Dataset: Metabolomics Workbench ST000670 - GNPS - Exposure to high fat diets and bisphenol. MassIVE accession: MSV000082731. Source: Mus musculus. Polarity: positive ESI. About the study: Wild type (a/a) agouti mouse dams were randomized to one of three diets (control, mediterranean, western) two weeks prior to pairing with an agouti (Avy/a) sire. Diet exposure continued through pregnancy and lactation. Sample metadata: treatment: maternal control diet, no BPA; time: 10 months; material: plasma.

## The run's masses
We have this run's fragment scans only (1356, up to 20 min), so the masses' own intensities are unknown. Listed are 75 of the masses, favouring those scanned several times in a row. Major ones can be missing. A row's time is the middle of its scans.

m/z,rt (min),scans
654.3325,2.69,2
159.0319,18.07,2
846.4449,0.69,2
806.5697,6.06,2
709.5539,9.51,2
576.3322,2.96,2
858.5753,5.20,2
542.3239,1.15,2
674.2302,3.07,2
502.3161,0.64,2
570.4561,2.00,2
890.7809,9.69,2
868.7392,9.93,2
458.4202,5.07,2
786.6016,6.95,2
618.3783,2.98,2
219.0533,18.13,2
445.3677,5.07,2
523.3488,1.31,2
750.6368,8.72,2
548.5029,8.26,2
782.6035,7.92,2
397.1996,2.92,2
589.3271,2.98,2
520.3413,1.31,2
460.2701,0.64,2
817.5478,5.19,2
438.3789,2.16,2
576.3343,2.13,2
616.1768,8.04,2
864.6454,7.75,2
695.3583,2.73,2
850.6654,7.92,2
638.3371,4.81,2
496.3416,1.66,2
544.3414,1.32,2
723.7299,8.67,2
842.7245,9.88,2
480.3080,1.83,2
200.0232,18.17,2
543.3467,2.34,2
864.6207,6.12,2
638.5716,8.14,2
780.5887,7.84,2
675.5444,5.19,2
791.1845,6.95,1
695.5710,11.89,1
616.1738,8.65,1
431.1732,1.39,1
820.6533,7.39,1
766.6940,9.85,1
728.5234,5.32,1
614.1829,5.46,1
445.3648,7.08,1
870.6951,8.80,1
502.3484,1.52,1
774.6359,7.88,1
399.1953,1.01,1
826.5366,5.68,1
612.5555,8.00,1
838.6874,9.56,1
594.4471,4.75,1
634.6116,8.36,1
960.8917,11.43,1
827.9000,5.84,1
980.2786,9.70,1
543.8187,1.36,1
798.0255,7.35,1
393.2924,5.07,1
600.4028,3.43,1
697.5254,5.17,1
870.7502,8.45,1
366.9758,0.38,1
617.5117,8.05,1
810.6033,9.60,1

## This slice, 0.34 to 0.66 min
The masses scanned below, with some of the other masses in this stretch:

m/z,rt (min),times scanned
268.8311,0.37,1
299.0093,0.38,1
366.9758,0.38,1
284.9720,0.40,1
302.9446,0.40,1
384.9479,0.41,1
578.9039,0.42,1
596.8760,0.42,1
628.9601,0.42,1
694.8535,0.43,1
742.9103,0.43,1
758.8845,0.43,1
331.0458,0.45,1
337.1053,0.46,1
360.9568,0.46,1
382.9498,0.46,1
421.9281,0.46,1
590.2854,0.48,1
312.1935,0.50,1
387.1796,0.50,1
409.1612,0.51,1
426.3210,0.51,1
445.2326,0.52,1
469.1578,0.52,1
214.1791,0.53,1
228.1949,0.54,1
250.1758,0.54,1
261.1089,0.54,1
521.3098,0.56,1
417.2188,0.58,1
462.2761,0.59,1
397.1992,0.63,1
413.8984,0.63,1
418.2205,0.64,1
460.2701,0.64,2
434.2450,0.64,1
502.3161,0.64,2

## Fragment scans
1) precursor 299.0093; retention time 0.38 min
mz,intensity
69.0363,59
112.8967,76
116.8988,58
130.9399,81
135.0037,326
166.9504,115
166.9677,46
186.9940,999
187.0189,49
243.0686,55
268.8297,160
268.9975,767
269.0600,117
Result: Candidate ion formulas, none certain: C7H12N2O7PS+, score 0.11. Precursor loses CH2O to 268.9975.

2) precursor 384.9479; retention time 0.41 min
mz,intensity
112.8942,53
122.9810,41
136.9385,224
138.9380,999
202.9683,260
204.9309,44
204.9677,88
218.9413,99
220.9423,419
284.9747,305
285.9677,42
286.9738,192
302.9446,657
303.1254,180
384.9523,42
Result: Likely inorganic or metal-containing ion. Confidence 0.80.

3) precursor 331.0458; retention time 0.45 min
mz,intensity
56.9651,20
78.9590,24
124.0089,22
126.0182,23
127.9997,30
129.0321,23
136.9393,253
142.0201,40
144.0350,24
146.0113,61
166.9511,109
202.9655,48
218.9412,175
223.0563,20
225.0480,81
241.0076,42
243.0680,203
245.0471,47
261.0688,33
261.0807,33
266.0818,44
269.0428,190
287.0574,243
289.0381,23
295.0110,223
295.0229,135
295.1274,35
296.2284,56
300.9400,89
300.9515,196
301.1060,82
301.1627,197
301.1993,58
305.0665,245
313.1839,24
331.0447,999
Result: Precursor loses CO2 to 287.0574, C3H2O3 to 245.0471.

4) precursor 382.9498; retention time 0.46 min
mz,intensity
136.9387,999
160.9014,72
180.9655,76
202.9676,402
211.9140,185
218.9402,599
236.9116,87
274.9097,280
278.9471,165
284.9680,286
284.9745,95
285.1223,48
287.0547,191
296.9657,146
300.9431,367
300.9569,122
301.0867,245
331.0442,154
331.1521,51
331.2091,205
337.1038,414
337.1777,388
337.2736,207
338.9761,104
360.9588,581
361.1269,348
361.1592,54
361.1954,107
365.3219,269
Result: Likely inorganic or metal-containing ion. A better scan would help confirm this. Confidence 0.78.

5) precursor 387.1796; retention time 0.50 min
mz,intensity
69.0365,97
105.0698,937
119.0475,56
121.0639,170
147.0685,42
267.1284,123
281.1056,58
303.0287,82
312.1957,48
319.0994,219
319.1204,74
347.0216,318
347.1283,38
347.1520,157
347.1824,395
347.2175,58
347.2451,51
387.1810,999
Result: [M+H]+ of C22H26O6; best candidate, uncertain: Cc1ccc(C2OC3COC(c4ccc(C)cc4)OC3C(C(O)CO)O2)cc1. A better scan would help confirm this. Confidence 0.56.
Candidates for C22H26O6 [M+H]+, with the chance of each: Cc1ccc(C2OC3COC(c4ccc(C)cc4)OC3C(C(O)CO)O2)cc1 0.56; Cc1ccc(COC2OC3COC(c4ccc(C)cc4)OC3C(O)C2O)cc1 0.04; something else 0.40
Peaks: m/z 387.1810 C22H27O6+ (precursor); m/z 347.1520 C19H23O6+ (loss of C3H4); m/z 319.1204 C17H19O6+ (loss of C5H8); m/z 121.0639 C8H9O+; m/z 105.0698 C8H9+

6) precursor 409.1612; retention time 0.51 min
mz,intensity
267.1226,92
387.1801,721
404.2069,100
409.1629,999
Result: Elutes with scan 5, and together they fit one molecule, C22H26O6, as [M+H]+ there and [M+Na]+ here. The ion is then C22H26NaO6+.

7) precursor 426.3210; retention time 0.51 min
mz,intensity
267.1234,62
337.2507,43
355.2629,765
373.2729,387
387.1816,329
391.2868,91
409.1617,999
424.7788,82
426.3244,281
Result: Ion formula C24H44NO5+; adduct and structure open.

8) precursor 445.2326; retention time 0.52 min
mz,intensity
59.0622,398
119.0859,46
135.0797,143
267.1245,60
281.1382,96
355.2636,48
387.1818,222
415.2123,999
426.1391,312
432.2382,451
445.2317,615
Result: Ion formula C24H33N2O6+; adduct and structure open. Another ion of the same compound would help confirm this.

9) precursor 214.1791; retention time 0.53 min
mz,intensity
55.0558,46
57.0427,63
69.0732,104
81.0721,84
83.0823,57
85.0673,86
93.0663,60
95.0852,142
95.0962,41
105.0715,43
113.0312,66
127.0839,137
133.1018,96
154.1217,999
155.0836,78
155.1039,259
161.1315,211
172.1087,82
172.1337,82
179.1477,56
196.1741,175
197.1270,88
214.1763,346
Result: Likely formula C12H23NO2 ([M+H]+, ion C12H24NO2+). Confidence 0.83.
Peaks: m/z 172.1337 C9H18NO2+ (loss of C3H6); m/z 161.1315 C12H17+ (loss of 2 H2O + NH3); m/z 154.1217 C9H16NO+ (loss of C3H8O); m/z 133.1018 C10H13+; m/z 95.0852 C7H11+ (loss of C5H13NO2)

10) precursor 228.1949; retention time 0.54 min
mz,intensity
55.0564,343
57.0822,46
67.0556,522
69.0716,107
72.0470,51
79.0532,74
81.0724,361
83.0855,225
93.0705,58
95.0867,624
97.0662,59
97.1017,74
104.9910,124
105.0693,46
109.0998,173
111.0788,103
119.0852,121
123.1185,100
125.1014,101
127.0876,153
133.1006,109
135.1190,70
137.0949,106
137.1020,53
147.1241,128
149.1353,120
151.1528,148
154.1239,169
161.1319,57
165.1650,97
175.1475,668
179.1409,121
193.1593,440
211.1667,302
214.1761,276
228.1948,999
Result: Likely formula C13H25NO2 ([M+H]+, ion C13H26NO2+). Confidence 0.93.
Candidates for C13H25NO2 [M+H]+, with the chance of each: 13-aminotridec-8-enoic acid, NCCCCC=CCCCCCCC(=O)O 0.48; 1-(heptan-2-ylamino)cyclopentane-1-carboxylic acid, CCCCCC(C)NC1(C(=O)O)CCCC1 0.03; something else 0.49
Peaks: m/z 228.1948 C13H26NO2+ (precursor); m/z 193.1593 C13H21O+ (loss of H2O + NH3); m/z 175.1475 C13H19+ (loss of 2 H2O + NH3); m/z 165.1650 C12H21+ (loss of CH5NO2); m/z 161.1319 C12H17+; m/z 154.1239 C9H16NO+ (loss of C4H10O); m/z 133.1006 C10H13+; m/z 119.0852 C9H11+; m/z 105.0693 C8H9+; m/z 97.1017 C7H13+ (loss of C6H13NO2); m/z 97.0662 C6H9O+ (loss of C7H17NO); m/z 95.0867 C7H11+ (loss of C6H15NO2); m/z 93.0705 C7H9+; m/z 83.0855 C6H11+ (loss of C7H15NO2); m/z 79.0532 C6H7+; m/z 67.0556 C5H7+ (loss of C8H19NO2)

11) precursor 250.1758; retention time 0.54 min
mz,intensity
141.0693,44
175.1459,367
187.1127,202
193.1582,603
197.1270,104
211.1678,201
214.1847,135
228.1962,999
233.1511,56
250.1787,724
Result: Comes out with scan 10, and the two masses fit one molecule, C13H25NO2, as [M+H]+ there and [M+Na]+ here. The ion is then C13H25NNaO2+.

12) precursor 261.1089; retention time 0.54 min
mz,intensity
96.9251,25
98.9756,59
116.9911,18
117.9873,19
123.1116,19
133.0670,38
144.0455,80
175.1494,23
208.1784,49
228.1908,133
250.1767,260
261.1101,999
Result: Ion formula C13H18NaO4+; adduct and structure open. Another ion of the same compound would help confirm this.

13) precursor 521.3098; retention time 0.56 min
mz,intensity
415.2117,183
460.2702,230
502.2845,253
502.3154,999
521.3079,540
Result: Best ion formula, uncertain: C24H50KO9+. Another ion of the same compound would help confirm this. Some main peaks are unassigned, so the spectrum may be mixed.

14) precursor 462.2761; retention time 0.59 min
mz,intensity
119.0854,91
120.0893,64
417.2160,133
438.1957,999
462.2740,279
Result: Precursor loses C2H7N to 417.2160. By mass alone: 119.0854 C9H11+.

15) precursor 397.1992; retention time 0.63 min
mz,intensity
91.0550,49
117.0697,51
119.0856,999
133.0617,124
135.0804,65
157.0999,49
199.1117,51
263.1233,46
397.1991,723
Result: Ion formula C24H29O5+; adduct and structure open. Confidence 0.96.
Candidates for C24H30O6 [M+H-H2O]+, with the chance of each: Dimethyldibenzylidene sorbitol, Cc1ccc(C2OC3COC(c4ccc(C)c(C)c4)OC3C(C(O)CO)O2)cc1C 0.21; Cc1ccc(C)c(C2OC3COC(c4cc(C)ccc4C)OC3C(C(O)CO)O2)c1 0.07; something else 0.72
Peaks: m/z 397.1991 C24H29O5+ (precursor); m/z 199.1117 C14H15O+ (loss of C10H14O4); m/z 135.0804 C9H11O+; m/z 119.0856 C9H11+; m/z 117.0697 C9H9+; m/z 91.0550 C7H7+

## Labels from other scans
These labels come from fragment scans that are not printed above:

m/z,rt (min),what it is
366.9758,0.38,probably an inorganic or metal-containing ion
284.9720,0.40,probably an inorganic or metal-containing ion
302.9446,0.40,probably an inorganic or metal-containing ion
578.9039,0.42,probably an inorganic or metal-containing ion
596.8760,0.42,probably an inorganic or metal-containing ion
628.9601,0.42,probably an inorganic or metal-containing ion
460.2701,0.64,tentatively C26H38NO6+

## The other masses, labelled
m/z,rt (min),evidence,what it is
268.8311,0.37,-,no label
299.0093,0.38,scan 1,no label
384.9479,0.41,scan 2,probably an inorganic or metal-containing ion
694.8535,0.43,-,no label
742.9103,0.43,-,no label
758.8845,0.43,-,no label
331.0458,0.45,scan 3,no label
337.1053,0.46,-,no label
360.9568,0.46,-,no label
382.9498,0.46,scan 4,probably an inorganic or metal-containing ion
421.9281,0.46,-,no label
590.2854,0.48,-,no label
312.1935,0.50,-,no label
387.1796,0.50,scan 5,"tentatively Cc1ccc(C2OC3COC(c4ccc(C)cc4)OC3C(C(O)CO)O2)cc1, C22H26O6 [M+H]+"
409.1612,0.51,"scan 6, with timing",probably [M+Na]+ of the molecule that gives 387.1796 (C22H26O6)
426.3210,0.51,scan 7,probably C24H44NO5+
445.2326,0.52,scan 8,probably C24H33N2O6+
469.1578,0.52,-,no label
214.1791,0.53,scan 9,probably C12H23NO2 [M+H]+
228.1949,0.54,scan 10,probably C13H25NO2 [M+H]+
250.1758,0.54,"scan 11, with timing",probably [M+Na]+ of the molecule that gives 228.1949 (C13H25NO2)
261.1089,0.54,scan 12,probably C13H18NaO4+
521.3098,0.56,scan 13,tentatively C24H50KO9+ (the spectrum may be mixed)
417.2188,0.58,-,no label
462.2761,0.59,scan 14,no label
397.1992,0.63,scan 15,C24H29O5+
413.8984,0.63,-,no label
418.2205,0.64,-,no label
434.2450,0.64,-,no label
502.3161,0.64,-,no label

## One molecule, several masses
- At 0.50 min, 2 masses probably come from one molecule, tentatively Cc1ccc(C2OC3COC(c4ccc(C)cc4)OC3C(C(O)CO)O2)cc1 (C22H26O6): 387.1796 [M+H]+ and 409.1612 [M+Na]+.
- At 0.54 min, 2 masses probably come from one molecule, C13H25NO2: 228.1949 [M+H]+ and 250.1758 [M+Na]+.